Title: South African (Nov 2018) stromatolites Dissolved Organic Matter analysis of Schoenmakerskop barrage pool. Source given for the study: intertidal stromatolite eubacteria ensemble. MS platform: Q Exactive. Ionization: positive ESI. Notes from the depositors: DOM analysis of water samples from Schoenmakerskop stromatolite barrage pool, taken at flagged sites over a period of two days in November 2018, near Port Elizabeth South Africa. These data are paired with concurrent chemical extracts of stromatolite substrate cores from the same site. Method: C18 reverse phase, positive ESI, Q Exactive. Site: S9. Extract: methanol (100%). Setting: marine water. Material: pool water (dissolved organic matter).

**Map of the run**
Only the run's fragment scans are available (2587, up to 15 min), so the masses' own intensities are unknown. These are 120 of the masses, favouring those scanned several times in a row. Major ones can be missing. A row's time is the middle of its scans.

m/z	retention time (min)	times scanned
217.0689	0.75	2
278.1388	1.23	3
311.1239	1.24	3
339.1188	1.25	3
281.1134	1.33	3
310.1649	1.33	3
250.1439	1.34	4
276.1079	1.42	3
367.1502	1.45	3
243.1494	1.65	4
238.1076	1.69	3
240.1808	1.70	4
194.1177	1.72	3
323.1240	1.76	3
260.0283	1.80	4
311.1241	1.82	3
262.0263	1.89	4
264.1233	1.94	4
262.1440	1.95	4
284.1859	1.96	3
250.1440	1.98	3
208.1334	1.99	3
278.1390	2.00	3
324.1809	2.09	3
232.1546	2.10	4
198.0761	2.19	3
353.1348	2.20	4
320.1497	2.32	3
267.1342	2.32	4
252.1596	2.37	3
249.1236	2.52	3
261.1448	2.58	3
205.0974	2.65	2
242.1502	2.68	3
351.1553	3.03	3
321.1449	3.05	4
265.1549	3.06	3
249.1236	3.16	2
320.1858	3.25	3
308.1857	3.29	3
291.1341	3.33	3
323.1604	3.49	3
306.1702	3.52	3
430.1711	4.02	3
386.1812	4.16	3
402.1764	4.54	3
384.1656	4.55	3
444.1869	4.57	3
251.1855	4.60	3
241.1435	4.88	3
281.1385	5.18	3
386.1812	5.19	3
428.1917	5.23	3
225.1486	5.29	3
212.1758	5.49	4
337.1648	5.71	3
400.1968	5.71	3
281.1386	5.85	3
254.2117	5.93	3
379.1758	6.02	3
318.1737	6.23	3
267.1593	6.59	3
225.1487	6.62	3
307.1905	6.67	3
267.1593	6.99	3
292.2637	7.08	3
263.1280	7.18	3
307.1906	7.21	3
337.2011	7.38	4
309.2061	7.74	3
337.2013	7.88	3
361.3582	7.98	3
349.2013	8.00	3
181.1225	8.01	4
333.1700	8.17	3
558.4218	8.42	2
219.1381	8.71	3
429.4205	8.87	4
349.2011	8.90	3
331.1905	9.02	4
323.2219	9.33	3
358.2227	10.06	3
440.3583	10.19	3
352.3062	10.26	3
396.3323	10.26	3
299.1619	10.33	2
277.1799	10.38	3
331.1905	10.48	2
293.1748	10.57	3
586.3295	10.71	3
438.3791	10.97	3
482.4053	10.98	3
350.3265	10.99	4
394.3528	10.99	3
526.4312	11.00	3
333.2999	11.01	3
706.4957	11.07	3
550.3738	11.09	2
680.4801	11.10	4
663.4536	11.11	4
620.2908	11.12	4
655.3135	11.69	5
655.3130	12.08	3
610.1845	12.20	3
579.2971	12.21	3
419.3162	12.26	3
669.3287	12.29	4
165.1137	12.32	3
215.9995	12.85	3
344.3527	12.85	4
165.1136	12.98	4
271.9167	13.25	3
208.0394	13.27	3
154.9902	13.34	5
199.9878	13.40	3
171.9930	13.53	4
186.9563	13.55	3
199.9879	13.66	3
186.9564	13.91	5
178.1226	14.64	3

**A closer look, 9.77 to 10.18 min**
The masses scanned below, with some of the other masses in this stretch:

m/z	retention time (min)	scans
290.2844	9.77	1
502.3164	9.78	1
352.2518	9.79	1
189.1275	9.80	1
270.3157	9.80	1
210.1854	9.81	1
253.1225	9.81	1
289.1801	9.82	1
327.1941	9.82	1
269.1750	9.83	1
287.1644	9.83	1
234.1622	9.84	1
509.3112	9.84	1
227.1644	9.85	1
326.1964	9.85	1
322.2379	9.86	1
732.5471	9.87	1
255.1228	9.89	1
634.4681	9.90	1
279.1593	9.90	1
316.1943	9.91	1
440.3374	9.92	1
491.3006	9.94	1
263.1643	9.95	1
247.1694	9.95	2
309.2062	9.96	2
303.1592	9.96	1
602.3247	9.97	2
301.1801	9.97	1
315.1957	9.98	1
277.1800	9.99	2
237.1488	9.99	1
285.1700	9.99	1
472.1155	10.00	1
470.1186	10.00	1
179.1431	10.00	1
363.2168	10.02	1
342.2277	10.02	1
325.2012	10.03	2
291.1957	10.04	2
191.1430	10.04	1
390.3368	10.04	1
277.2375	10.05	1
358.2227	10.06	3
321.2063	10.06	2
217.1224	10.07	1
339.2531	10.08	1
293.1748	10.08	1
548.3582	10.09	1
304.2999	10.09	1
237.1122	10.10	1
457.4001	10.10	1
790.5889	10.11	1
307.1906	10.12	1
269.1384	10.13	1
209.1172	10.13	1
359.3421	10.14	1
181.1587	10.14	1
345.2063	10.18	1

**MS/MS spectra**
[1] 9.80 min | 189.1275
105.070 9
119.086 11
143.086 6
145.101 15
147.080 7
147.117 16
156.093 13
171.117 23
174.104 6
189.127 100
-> Peaks explained: 171.117 C13H15+, 147.117 C11H15+, 145.101 C11H13+. Composition C13H17O+; not identified further.

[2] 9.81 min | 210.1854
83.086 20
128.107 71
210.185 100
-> Assigned ions: 128.107 C7H14NO+, 83.086 C6H11+. Likely formula C13H23NO ([M+H]+, ion C13H24NO+).
Candidates for C13H23NO [M+H]+, with the chance of each:
  N,N-dicyclohexylformamide, O=CN(C1CCCCC1)C1CCCCC1: 0.40
  N-cyclohexylcyclohexanecarboxamide, O=C(NC1CCCCC1)C1CCCCC1: 0.07
  something else: 0.53

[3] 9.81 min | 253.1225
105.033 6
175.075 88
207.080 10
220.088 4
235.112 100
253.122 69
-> Assigned product ions: 235.112 C17H15O+, 207.080 C15H11O+, 175.075 C11H11O2+. Likely formula C17H16O2 ([M+H]+, ion C17H17O2+).

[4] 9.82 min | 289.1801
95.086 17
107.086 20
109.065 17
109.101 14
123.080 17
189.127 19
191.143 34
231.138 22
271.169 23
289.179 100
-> Assigned ions: 271.169 C18H23O2+, 191.143 C13H19O+. Composition C18H25O3+; not identified further.

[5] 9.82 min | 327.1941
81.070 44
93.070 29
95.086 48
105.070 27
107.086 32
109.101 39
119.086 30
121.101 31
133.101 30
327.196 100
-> Peaks explained: 109.101 C8H13+, 107.086 C8H11+, 95.086 C7H11+, 81.070 C6H9+. Composition C21H27O3+; not identified further.

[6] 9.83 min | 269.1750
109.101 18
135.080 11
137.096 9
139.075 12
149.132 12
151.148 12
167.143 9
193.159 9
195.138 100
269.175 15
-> Fragment formulas: 195.138 C12H19O2+, 109.101 C8H13+. Likely formula C15H24O4 ([M+H]+, ion C15H25O4+).

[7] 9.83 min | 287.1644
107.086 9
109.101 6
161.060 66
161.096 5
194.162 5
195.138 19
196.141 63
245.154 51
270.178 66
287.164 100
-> Assigned product ions: 245.154 C16H21O2+, 161.060 C10H9O2+. Composition C18H23O3+; not identified further.

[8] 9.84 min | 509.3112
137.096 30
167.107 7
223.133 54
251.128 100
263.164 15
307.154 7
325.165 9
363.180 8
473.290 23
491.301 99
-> Peaks explained: 491.301 C28H43O7+, 473.290 C28H41O6+, 263.164 C16H23O3+, 251.128 C14H19O4+, 223.133 C13H19O3+, 137.096 C9H13O+. Composition C28H45O8+; not identified further.

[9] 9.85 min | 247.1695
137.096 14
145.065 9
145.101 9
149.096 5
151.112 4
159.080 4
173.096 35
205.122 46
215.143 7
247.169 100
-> Assigned ions: 205.122 C13H17O2+, 173.096 C12H13O+, 145.101 C11H13+, 137.096 C9H13O+. Composition C16H23O2+; not identified further.

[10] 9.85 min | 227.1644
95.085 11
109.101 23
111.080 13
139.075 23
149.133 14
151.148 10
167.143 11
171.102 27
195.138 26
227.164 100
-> Fragment formulas: 195.138 C12H19O2+, 171.102 C9H15O3+. Likely formula C13H22O3 ([M+H]+, ion C13H23O3+).

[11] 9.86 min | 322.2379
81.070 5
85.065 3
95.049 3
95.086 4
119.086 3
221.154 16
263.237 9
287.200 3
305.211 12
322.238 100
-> Composition C19H32NO3+; not identified further.

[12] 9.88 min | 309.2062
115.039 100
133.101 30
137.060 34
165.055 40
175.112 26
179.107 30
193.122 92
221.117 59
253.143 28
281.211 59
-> Assigned ions: 221.117 C13H17O3+, 193.122 C12H17O2+, 115.039 C5H7O3+. Composition C18H29O4+; not identified further.

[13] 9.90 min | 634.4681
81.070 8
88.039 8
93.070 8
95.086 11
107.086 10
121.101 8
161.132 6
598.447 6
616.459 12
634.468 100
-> Assigned product ions: 616.459 C37H62NO6+, 121.101 C9H13+, 107.086 C8H11+, 95.086 C7H11+. Formula only (level 4): C37H63NO7, [M+H]+.

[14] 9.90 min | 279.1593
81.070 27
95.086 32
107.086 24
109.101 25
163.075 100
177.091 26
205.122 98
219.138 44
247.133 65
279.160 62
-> Assigned product ions: 247.133 C15H19O3+, 219.138 C14H19O2+, 205.122 C13H17O2+, 163.075 C10H11O2+, 95.086 C7H11+, 81.070 C6H9+. Likely formula C16H22O4 ([M+H]+, ion C16H23O4+).

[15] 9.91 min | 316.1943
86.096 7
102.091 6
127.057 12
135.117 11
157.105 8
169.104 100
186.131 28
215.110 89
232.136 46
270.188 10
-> Fragments: 232.136 C11H22NO2S+, 215.110 C11H19O2S+, 169.104 C10H17S+. Likely formula C16H29NO3S ([M+H]+, ion C16H30NO3S+).

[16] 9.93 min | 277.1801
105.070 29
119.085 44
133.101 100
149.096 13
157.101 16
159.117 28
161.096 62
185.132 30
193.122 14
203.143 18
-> Fragment formulas: 185.132 C14H17+, 161.096 C11H13O+, 159.117 C12H15+, 133.101 C10H13+, 119.085 C9H11+, 105.070 C8H9+. Composition C17H25O3+; not identified further.

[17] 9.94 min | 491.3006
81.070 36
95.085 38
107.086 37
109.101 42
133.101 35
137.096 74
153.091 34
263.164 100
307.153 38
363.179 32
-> Fragments: 263.164 C16H23O3+, 137.096 C9H13O+. Composition C28H43O7+; not identified further.

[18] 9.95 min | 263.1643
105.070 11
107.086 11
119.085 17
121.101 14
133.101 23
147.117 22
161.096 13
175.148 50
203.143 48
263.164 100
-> Peaks explained: 203.143 C14H19O+, 175.148 C13H19+, 147.117 C11H15+, 133.101 C10H13+. Composition C16H23O3+; not identified further.

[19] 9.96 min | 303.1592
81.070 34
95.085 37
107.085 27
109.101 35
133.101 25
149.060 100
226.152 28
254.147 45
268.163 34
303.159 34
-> Assigned ions: 149.060 C9H9O2+, 109.101 C8H13+, 95.085 C7H11+. Ion formula probably C18H23O4+.

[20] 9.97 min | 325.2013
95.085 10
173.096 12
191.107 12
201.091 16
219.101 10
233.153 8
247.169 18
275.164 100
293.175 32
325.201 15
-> Assigned ions: 293.175 C17H25O4+, 275.164 C17H23O3+. Composition C18H29O5+; not identified further.

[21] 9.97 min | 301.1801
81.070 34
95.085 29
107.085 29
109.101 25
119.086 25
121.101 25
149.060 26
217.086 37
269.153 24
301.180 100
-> Peaks explained: 217.086 C13H13O3+, 107.085 C8H11+, 81.070 C6H9+. Composition C19H25O3+; not identified further.

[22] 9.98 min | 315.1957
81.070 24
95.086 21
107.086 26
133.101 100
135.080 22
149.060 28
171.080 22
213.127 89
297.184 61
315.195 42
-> Peaks explained: 297.184 C20H25O2+, 213.127 C15H17O+, 149.060 C9H9O2+, 133.101 C10H13+, 107.086 C8H11+, 81.070 C6H9+. Composition C20H27O3+; not identified further.
Candidates for C20H28O4 [M+H-H2O]+, with the chance of each:
  PGB3 (LMFA03010141), CCC=CCC(O)C=CC1=C(CC=CCCCC(=O)O)C(=O)CC1: 0.06
  CCCCCC(O)C=C=C1C(=O)C=CC1CC=CCCCC(=O)O: 0.05
  something else: 0.89

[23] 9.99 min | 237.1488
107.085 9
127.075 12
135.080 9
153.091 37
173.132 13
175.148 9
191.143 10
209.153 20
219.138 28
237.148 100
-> Peaks explained: 219.138 C14H19O2+, 209.153 C13H21O2+, 153.091 C9H13O2+. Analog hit: Terrecyclic Acid | C=C1C(=O)CC2C3CCC(C(=O)O)C12CC3(C)C | [M+H]+ | delta -12.0000 | -C. 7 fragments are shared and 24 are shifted. So [M+H]+ of C14H20O3. The scaffold is a hypothesis.

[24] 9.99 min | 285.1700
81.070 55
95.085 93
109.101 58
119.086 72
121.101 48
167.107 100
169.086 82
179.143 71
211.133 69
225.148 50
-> Assigned product ions: 167.107 C10H15O2+, 95.085 C7H11+. Composition C15H25O5+; not identified further.

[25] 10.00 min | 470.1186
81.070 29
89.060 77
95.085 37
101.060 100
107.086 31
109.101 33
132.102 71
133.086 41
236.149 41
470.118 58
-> Fragments with one fitting formula: 133.086 C6H13O3+, 132.102 C6H14NO2+, 101.060 C5H9O2+, 95.085 C7H11+, 89.060 C4H9O2+. Formula: undetermined. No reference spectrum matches.

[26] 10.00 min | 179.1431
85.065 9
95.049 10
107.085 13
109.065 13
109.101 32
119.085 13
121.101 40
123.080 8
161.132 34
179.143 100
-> Assigned product ions: 161.132 C12H17+, 121.101 C9H13+. Composition C12H19O+; not identified further.

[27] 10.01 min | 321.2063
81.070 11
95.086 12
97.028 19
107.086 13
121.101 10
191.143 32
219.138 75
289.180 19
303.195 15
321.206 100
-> Fragment formulas: 219.138 C14H19O2+, 191.143 C13H19O+. Likely formula C19H28O4 ([M+H]+, ion C19H29O4+).

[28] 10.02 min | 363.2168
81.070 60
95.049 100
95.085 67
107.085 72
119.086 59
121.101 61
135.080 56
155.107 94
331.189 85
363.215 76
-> Precursor loses CH4O to 331.189. Assigned ions: 155.107 C9H15O2+, 121.101 C9H13+, 107.085 C8H11+, 95.085 C7H11+, 95.049 C6H7O+, 81.070 C6H9+. Likely formula C21H30O5 ([M+H]+, ion C21H31O5+).

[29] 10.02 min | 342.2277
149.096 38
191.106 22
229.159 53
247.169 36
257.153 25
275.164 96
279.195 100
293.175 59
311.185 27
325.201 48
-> Fragments: 293.175 C17H25O4+, 279.195 C17H27O3+, 275.164 C17H23O3+, 229.159 C16H21O+. Likely formula C18H28O5 ([M+NH4]+, ion C18H32NO5+).

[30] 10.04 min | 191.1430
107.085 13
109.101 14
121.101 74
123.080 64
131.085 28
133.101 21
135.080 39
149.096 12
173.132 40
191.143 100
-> Peaks explained: 123.080 C8H11O+, 121.101 C9H13+. Composition C13H19O+; not identified further.

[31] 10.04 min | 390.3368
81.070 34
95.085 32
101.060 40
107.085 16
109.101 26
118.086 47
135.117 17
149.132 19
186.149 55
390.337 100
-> Fragments: 186.149 C10H20NO2+, 118.086 C5H12NO2+, 101.060 C5H9O2+, 81.070 C6H9+. Likely formula C25H43NO2 ([M+H]+, ion C25H44NO2+).

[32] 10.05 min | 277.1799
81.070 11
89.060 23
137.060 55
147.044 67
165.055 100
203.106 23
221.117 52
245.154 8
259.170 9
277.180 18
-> Fragments: 221.117 C13H17O3+, 203.106 C13H15O2+, 165.055 C9H9O3+, 147.044 C9H7O2+, 137.060 C8H9O2+, 81.070 C6H9+. Composition C17H25O3+; not identified further.

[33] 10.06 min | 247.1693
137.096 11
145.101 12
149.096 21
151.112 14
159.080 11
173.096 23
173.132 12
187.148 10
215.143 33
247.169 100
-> Fragments: 215.143 C15H19O+, 173.096 C12H13O+, 151.112 C10H15O+, 149.096 C10H13O+. Composition C16H23O2+; not identified further.

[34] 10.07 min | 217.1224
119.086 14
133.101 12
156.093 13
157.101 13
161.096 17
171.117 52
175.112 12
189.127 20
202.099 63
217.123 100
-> Fragment formulas: 189.127 C13H17O+, 171.117 C13H15+, 161.096 C11H13O+. Composition C14H17O2+; not identified further.

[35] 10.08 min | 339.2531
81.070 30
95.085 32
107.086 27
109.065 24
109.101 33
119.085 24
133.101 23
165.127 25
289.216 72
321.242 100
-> Assigned ions: 321.242 C20H33O3+, 289.216 C19H29O2+. Composition C20H35O4+; not identified further.

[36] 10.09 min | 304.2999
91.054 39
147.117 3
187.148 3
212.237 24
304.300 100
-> Fragments: 212.237 C14H30N+, 147.117 C11H15+, 91.054 C7H7+. Benzododecinium, CCCCCCCCCCCC[N+](C)(C)Cc1ccccc1 or a close isomer (C21H38N, [M]+). Likely class: Benzene and substituted derivatives.

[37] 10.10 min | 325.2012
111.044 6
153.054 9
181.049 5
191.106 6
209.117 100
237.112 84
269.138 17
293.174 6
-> Appears at about the same time as scan 29, and together they fit one molecule, C18H28O5, as [M+NH4]+ there and [M+H]+ here. The ion is then C18H29O5+.

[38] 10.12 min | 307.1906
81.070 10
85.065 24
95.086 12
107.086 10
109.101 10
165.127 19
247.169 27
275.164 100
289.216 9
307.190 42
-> Peaks explained: 275.164 C17H23O3+, 247.169 C16H23O2+, 165.127 C11H17O+, 109.101 C8H13+, 95.086 C7H11+, 85.065 C5H9O+. Composition C18H27O4+; not identified further.

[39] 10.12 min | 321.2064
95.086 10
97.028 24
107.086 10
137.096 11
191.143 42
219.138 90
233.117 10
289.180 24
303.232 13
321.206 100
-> Likely formula C19H28O4 ([M+H]+, ion C19H29O4+).

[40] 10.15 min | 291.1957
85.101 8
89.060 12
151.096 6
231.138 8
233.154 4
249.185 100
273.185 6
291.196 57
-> Fragment formulas: 273.185 C18H25O2+, 249.185 C16H25O2+, 231.138 C15H19O2+, 85.101 C6H13+. Composition C18H27O3+; not identified further.

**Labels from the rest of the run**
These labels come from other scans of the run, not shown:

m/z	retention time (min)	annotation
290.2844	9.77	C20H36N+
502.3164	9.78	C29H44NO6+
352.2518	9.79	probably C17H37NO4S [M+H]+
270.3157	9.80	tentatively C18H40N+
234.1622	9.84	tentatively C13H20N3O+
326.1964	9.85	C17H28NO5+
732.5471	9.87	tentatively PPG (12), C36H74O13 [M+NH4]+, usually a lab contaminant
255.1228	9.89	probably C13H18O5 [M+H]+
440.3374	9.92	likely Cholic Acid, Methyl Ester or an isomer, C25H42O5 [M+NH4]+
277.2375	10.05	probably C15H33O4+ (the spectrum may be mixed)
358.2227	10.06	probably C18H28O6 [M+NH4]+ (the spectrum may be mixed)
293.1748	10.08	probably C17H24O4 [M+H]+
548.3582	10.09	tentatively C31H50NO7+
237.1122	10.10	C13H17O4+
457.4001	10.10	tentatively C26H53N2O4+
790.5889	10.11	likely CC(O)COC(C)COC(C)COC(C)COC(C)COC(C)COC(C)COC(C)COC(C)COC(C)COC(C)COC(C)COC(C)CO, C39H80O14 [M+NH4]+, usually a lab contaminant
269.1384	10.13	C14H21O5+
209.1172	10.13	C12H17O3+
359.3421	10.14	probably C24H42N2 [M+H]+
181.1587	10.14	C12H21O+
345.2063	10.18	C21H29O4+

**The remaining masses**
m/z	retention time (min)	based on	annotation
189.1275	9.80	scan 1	C13H17O+
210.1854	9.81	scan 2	probably C13H23NO [M+H]+
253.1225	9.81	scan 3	probably C17H16O2 [M+H]+
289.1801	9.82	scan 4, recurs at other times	C18H25O3+ (perhaps background, or a peak's tail)
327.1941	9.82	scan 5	C21H27O3+
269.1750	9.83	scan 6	probably C15H24O4 [M+H]+
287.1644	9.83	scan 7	C18H23O3+
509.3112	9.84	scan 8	C28H45O8+
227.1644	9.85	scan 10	probably C13H22O3 [M+H]+
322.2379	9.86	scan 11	C19H32NO3+
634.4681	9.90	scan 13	probably C37H63NO7 [M+H]+
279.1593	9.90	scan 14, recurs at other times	probably C16H22O4 [M+H]+ (perhaps background, or a peak's tail)
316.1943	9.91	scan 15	probably C16H29NO3S [M+H]+
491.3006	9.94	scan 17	C28H43O7+
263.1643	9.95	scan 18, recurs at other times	C16H23O3+ (perhaps background, or a peak's tail)
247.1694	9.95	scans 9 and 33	C16H23O2+
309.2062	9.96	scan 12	C18H29O4+
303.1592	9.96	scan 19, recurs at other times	tentatively C18H23O4+ (perhaps background, or a peak's tail)
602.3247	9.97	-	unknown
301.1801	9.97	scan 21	C19H25O3+
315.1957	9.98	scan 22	C20H27O3+
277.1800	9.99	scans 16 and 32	C17H25O3+
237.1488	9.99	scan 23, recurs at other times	probably C14H20O3 [M+H]+ (perhaps background, or a peak's tail)
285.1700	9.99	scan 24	C15H25O5+
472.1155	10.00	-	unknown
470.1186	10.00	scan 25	unknown
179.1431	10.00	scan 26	C12H19O+
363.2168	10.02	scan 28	probably C21H30O5 [M+H]+
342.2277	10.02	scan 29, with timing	probably [M+NH4]+ of the molecule that gives 325.2012 (C18H28O5)
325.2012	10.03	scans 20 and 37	probably C18H28O5 [M+H]+
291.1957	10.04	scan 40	C18H27O3+
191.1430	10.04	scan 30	C13H19O+
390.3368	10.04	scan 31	probably C25H43NO2 [M+H]+
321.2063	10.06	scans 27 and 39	probably C19H28O4 [M+H]+
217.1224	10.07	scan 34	C14H17O2+
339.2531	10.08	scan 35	C20H35O4+
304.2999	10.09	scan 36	Benzododecinium or an isomer, C21H38N [M]+, usually a lab contaminant
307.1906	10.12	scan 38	C18H27O4+

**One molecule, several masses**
- At 10.03 min, 2 masses probably come from one molecule, C18H28O5: 325.2012 [M+H]+ and 342.2277 [M+NH4]+.